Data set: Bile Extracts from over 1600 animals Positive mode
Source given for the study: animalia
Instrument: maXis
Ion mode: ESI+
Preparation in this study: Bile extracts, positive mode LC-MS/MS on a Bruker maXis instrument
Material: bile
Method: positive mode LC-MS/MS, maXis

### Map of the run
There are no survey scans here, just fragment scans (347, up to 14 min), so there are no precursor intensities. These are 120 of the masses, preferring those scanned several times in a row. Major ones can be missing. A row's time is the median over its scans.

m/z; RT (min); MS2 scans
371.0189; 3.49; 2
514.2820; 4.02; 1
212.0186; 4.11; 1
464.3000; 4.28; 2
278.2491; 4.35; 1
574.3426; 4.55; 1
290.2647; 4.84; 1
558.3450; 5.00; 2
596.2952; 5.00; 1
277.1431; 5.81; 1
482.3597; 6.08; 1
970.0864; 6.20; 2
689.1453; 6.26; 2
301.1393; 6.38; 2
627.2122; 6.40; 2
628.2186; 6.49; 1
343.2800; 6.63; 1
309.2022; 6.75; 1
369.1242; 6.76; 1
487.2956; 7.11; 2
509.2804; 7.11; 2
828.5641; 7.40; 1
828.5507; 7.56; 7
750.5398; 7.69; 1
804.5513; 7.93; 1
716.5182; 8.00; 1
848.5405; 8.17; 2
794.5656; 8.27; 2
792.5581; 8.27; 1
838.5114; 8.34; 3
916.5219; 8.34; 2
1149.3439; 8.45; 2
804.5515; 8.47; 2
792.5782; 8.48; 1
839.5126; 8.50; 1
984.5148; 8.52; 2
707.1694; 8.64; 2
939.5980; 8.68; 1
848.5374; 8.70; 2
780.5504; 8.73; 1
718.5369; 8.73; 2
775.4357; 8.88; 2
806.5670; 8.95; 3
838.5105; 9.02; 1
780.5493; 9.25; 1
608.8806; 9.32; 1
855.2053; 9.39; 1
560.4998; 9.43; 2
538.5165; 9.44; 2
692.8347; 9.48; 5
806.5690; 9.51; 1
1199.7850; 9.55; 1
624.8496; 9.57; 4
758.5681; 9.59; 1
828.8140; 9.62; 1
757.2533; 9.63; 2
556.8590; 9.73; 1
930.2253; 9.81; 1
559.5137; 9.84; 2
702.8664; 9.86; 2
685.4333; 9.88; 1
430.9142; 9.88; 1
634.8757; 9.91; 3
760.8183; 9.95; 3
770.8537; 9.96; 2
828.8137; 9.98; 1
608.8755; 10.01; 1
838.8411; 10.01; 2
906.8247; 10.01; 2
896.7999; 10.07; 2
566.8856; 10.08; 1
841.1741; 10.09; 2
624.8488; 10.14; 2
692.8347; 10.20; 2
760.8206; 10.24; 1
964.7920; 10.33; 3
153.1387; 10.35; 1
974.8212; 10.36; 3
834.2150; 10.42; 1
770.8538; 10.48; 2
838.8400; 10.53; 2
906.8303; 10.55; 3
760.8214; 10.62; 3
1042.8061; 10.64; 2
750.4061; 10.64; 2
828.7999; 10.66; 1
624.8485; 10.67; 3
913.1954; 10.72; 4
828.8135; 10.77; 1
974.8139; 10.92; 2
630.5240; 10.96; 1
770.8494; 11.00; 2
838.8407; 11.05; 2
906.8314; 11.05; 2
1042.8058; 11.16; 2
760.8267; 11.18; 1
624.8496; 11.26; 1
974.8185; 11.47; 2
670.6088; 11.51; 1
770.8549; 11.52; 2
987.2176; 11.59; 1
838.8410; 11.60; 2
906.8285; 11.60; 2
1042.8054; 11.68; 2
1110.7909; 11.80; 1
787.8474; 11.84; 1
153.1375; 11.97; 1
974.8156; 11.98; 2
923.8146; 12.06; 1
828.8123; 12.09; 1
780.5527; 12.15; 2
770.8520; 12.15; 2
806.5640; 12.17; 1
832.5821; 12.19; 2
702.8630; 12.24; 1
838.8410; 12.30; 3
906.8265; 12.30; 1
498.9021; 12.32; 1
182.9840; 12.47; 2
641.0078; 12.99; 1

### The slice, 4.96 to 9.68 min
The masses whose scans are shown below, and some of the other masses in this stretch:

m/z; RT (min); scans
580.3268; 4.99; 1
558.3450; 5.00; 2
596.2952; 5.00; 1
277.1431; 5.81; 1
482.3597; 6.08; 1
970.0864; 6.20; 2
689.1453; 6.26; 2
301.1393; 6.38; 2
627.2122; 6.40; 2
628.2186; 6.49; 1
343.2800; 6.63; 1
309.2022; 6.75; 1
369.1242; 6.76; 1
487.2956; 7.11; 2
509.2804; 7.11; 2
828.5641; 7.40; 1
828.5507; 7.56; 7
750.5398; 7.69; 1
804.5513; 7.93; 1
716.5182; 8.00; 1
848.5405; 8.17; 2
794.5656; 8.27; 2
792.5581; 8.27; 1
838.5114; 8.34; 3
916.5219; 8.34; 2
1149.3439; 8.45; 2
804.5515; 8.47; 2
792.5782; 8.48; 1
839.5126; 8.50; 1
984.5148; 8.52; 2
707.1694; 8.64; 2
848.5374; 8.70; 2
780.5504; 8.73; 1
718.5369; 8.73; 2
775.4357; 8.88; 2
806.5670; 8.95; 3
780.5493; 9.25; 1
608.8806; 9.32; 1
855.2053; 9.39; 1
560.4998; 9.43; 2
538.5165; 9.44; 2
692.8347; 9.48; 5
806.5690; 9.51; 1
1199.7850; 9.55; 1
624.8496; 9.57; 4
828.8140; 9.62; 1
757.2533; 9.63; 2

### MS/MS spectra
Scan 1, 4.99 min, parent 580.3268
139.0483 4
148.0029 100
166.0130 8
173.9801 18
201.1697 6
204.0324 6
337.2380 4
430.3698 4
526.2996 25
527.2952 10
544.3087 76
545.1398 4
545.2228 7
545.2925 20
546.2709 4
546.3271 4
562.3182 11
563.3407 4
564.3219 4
Tentatively CC(CCCC(C)C1CCC2C3C(O)CC4CC(O)CCC4(C)C3CC(O)C12C)C(=O)NCCS(=O)(=O)O or a related isomer (C29H51NO7S, [M+Na]+). Estimated probability 0.50. Class: Steroids and steroid derivatives.
Peak formulas, by exact mass: 166.0130 C7H4NO4+; 204.0324 C7H10NO4S+; 562.3182 C29H49NNaO6S+ (H2O lost)

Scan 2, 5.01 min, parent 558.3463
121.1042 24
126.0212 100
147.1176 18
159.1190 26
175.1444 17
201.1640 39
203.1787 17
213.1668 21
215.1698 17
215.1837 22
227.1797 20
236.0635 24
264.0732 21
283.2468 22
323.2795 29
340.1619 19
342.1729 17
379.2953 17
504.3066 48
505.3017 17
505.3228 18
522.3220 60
Appears at about the same time as scan 1, and together they fit one molecule, C29H51NO7S, as [M+Na]+ there and [M+H]+ here. So this ion is probably C29H52NO7S+.
Candidates for C29H51NO7S [M+H]+, with the chance of each: CC(CCCC(C)C1CCC2C3C(O)CC4CC(O)CCC4(C)C3CC(O)C12C)C(=O)NCCS(=O)(=O)O 0.06; CC(CCCC(C)C1CCC2C3C(O)CC4CC(O)CC(O)C4(C)C3CCC12C)C(=O)NCCS(=O)(=O)O 0.04; CC(CCC(O)C(C)C(=O)NCCS(=O)(=O)O)C1CCC2C3C(O)CC4CC(O)CCC4(C)C3CCC12C (in silico) 0.04; other 0.86
Peak formulas, by exact mass: 126.0212 C2H8NO3S+; 147.1176 C11H15+; 159.1190 C9H19S+; 201.1640 C15H21+; 203.1787 C15H23+; 213.1668 C13H25S+; 215.1837 C13H27S+; 227.1797 C17H23+; 283.2468 C18H35S+; 342.1729 C17H28NO4S+; 379.2953 C27H39O+; 505.3017 C29H45O5S+ (2 H2O + NH3 lost); 522.3220 C29H48NO5S+ (2 H2O lost)

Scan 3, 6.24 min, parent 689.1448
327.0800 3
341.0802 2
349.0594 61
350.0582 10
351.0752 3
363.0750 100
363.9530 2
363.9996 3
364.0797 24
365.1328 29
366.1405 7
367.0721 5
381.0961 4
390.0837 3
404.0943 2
Candidate ion formulas, none certain: C28H34O18P+ 0.14.

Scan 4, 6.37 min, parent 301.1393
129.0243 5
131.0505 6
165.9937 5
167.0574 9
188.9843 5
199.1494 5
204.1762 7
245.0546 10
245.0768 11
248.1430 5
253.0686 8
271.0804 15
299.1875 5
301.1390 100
Best ion formula, uncertain: C16H22NaO4+. A better scan would help confirm this.

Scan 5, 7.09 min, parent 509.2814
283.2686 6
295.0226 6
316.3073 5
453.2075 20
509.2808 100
Composition C29H43NaO4P+; not identified further. This ion alone may not settle the call.

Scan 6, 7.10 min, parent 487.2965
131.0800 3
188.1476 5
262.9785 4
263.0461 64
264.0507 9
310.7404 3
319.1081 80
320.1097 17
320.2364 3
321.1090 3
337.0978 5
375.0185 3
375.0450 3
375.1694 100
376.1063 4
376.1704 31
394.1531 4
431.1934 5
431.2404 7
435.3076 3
Tentatively CC(C)(C)c1cc2c(c(C(C)(C)C)c1)OP(=O)(O)Oc1c(cc(C(C)(C)C)cc1C(C)(C)C)C2 (C29H43O4P, [M+H]+). A better scan would help confirm this. Estimated probability 0.53.
Candidates for C29H43O4P [M+H]+, with the chance of each: CC(C)(C)c1cc2c(c(C(C)(C)C)c1)OP(=O)(O)Oc1c(cc(C(C)(C)C)cc1C(C)(C)C)C2 0.53; other 0.47
Peak formulas, by exact mass: 319.1081 C17H20O4P+; 375.1694 C21H28O4P+

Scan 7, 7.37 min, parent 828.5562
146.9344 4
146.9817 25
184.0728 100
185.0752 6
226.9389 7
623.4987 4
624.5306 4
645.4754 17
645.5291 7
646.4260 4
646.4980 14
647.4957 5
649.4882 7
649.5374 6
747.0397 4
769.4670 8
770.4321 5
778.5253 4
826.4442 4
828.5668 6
Best ion formula, uncertain: C46H80NNaO8P+. Estimated probability 0.89. Class: Glycerophospholipids.
Peak formulas, by exact mass: 146.9817 C2H5NaO4P+

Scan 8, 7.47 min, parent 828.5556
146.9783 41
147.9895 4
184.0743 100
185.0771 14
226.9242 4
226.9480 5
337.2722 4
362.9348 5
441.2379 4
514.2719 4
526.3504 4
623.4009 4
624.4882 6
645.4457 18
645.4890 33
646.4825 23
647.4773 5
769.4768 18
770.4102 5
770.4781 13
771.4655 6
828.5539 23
Best ion formula, uncertain: C46H80NNaO8P+. Estimated probability 0.89. Class: Glycerophospholipids.
Peak formulas, by exact mass: 769.4768 C43H71NaO8P+ (C3H9N lost); 770.4781 C42H70NNaO8P+ (C4H10 lost); 828.5539 precursor

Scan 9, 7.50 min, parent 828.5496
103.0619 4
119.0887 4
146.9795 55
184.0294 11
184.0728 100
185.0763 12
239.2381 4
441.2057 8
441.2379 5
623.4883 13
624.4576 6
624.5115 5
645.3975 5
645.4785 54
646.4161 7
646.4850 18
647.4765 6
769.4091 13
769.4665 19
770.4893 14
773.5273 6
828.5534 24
Probably PC 40:9, C48H78NO8P, as [M+H]+. Estimated probability 0.76.
Peak formulas, by exact mass: 184.0728 C5H15NO4P+; 239.2381 C16H31O+; 646.4161 C37H61NO6P+; 828.5534 precursor

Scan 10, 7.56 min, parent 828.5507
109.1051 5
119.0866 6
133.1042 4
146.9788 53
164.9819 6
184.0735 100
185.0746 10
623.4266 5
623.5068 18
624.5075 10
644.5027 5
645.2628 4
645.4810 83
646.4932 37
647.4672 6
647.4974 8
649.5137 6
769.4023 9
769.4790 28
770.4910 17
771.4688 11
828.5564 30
Best ion formula, uncertain: C46H80NNaO8P+. Estimated probability 0.89. Class: Glycerophospholipids.
Peak formulas, by exact mass: 119.0866 C9H11+; 769.4790 C43H71NaO8P+ (C3H9N lost); 828.5564 precursor

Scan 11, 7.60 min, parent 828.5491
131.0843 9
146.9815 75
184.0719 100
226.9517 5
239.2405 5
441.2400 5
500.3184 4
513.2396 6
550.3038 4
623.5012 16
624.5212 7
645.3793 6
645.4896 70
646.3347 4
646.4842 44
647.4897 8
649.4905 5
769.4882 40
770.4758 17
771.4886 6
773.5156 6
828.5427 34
Best ion formula, uncertain: C46H80NNaO8P+. Estimated probability 0.89. Class: Glycerophospholipids.
Peak formulas, by exact mass: 146.9815 C2H5NaO4P+; 513.2396 C27H39NaO6P+; 770.4758 C42H70NNaO8P+ (C4H10 lost); 771.4886 C43H73NaO8P+ (C3H7N lost); 773.5156 C45H74O8P+; 828.5427 precursor

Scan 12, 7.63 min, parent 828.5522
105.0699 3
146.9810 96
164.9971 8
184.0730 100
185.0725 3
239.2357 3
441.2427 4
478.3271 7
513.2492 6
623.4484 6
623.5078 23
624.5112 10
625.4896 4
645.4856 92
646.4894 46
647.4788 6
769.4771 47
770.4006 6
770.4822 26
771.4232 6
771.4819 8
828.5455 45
Best ion formula, uncertain: C46H80NNaO8P+. Estimated probability 0.89. Class: Glycerophospholipids.
Peak formulas, by exact mass: 146.9810 C2H5NaO4P+; 769.4771 C43H71NaO8P+ (C3H9N lost); 828.5455 precursor

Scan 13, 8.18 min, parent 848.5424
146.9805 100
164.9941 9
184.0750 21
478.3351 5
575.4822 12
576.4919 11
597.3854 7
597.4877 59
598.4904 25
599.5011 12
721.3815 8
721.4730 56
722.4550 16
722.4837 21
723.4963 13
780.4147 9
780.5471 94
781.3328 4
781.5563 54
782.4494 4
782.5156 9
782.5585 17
Best ion formula, uncertain: C45H80NNaO10P+. This ion alone may not settle the call. Estimated probability 0.53.
Peak formulas, by exact mass: 146.9805 C2H5NaO4P+; 184.0750 C12H10NO+

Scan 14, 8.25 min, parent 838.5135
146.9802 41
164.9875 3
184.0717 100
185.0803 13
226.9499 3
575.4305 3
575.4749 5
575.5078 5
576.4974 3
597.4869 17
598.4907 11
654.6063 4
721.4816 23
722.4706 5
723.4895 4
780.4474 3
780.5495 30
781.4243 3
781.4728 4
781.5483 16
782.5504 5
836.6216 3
Tentatively the lipid PE 44:12 (C49H74NO8P, [M+H]+). The selected precursor is its M+2 isotope peak. Estimated probability 0.61.

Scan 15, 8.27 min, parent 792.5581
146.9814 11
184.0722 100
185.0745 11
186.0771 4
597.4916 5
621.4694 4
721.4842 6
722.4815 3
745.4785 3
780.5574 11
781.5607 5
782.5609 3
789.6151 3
Best ion formula, uncertain: C45H79NO8P+.
Peak formulas, by exact mass: 184.0722 C5H15NO4P+; 597.4916 C39H65O4+; 721.4842 C41H70O8P+ (C4H9N lost)

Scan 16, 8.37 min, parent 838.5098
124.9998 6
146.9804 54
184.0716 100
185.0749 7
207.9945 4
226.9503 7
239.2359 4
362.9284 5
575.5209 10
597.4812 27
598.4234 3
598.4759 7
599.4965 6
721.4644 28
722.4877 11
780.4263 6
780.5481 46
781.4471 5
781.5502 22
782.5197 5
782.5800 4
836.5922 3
Best ion formula, uncertain: C49H75NO8P+. The selected precursor is its M+2 isotope peak.

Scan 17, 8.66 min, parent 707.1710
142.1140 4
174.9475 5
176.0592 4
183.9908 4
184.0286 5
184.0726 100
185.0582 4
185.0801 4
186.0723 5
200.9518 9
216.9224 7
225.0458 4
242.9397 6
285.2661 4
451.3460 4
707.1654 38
Likely siloxane background ion. A better scan would help confirm this. Estimated probability 0.93.

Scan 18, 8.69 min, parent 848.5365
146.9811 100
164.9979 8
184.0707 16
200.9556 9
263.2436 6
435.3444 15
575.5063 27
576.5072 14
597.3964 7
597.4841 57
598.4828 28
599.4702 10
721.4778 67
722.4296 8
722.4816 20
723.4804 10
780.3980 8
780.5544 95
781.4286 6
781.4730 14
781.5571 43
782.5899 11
Best ion formula, uncertain: C45H80NNaO10P+. This ion alone may not settle the call. Estimated probability 0.67.
Peak formulas, by exact mass: 146.9811 C2H5NaO4P+; 200.9556 C4H3NaO6P+; 575.5063 C37H67O4+; 722.4296 C37H66NNaO9P+

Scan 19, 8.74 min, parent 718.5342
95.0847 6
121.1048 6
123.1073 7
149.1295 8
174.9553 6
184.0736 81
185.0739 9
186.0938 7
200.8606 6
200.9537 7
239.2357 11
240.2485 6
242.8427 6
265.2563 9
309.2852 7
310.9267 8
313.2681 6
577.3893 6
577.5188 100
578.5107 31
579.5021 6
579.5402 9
Composition C39H77NO8P+; not identified further. Estimated probability 0.97. Class: Glycerophospholipids. A better scan would help confirm this.
Peak formulas, by exact mass: 95.0847 C7H11+; 239.2357 C16H31O+; 577.3893 C30H58O8P+; 577.5188 C37H69O4+; 579.5021 C36H67O5+

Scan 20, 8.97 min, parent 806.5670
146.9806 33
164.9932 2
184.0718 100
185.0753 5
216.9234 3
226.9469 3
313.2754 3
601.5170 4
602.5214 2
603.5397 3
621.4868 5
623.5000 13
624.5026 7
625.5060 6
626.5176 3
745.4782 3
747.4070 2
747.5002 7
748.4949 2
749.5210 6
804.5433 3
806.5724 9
Likely formula C46H80NO8P ([M+H]+, ion C46H81NO8P+). Estimated probability 0.89. Class: Glycerophospholipids.
Peak formulas, by exact mass: 184.0718 C5H15NO4P+; 601.5170 C39H69O4+; 747.5002 C43H72O8P+ (C3H9N lost); 806.5724 precursor

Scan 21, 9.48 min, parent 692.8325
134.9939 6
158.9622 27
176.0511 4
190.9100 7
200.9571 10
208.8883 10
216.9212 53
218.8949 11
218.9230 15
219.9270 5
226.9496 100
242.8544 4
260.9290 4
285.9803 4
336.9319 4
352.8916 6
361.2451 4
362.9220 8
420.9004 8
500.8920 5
Likely inorganic or metal-containing ion. Estimated probability 0.80.

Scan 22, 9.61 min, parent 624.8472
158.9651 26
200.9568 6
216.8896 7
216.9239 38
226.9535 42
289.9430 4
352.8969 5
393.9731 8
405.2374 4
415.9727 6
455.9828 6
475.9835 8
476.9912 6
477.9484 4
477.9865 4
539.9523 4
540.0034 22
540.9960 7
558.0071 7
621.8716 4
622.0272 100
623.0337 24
Likely inorganic or metal-containing ion. A better scan would help confirm this. Estimated probability 0.78.

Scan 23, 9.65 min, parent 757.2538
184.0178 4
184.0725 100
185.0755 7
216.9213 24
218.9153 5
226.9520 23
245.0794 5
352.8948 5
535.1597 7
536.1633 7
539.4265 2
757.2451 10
Likely siloxane background ion. A better scan would help confirm this. Estimated probability 0.93.

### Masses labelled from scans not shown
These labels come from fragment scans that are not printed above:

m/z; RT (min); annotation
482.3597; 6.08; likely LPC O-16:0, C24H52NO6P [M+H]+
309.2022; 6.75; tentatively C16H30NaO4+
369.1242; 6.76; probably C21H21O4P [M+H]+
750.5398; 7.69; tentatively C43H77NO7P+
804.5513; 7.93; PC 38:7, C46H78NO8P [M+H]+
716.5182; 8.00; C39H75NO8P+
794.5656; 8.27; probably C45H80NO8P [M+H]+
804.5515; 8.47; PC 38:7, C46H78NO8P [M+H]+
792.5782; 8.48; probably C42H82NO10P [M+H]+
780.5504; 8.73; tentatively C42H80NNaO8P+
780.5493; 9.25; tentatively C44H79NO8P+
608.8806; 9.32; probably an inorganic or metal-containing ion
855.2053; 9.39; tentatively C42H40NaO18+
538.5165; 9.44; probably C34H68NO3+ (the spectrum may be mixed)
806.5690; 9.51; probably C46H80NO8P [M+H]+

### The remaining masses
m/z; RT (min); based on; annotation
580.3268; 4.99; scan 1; tentatively CC(CCCC(C)C1CCC2C3C(O)CC4CC(O)CCC4(C)C3CC(O)C12C)C(=O)NCCS(=O)(=O)O or an isomer, C29H51NO7S [M+Na]+
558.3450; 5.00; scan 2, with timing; probably [M+H]+ of the molecule that gives 580.3268 (C29H51NO7S)
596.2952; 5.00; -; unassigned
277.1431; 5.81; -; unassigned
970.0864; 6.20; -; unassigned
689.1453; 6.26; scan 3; unassigned
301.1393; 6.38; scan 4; tentatively C16H22NaO4+
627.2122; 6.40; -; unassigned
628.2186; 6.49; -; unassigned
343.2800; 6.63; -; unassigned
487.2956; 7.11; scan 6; tentatively CC(C)(C)c1cc2c(c(C(C)(C)C)c1)OP(=O)(O)Oc1c(cc(C(C)(C)C)cc1C(C)(C)C)C2, C29H43O4P [M+H]+, usually a lab contaminant
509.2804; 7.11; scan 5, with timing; probably [M+Na]+ of the molecule that gives 487.2956 (C29H43O4P), usually a lab contaminant
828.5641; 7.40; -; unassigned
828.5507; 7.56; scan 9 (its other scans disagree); likely PC 40:9, C48H78NO8P [M+H]+
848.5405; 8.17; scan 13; tentatively C45H80NNaO10P+
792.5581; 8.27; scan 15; tentatively C45H79NO8P+
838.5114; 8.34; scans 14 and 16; perhaps an isotope peak of C49H75NO8P+
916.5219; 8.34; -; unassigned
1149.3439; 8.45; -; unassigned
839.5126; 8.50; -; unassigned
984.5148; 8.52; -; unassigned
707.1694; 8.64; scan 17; probably a siloxane background ion
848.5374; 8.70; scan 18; tentatively C45H80NNaO10P+
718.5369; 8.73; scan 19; probably C39H77NO8P+
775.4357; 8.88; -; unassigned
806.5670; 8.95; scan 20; probably C46H80NO8P [M+H]+
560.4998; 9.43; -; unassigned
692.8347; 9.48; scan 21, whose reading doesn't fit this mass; unassigned
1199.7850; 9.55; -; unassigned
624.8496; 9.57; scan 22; probably an inorganic or metal-containing ion
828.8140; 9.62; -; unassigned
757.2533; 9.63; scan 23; probably a siloxane background ion

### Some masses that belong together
- At 4.99 min, 2 masses probably come from one molecule, tentatively CC(CCCC(C)C1CCC2C3C(O)CC4CC(O)CCC4(C)C3CC(O)C12C)C(=O)NCCS(=O)(=O)O or an isomer (C29H51NO7S): 580.3268 [M+Na]+ and 558.3450 [M+H]+.
- At 7.11 min, 2 masses probably come from one molecule, tentatively CC(C)(C)c1cc2c(c(C(C)(C)C)c1)OP(=O)(O)Oc1c(cc(C(C)(C)C)cc1C(C)(C)C)C2 (C29H43O4P), usually a lab contaminant: 487.2956 [M+H]+ and 509.2804 [M+Na]+.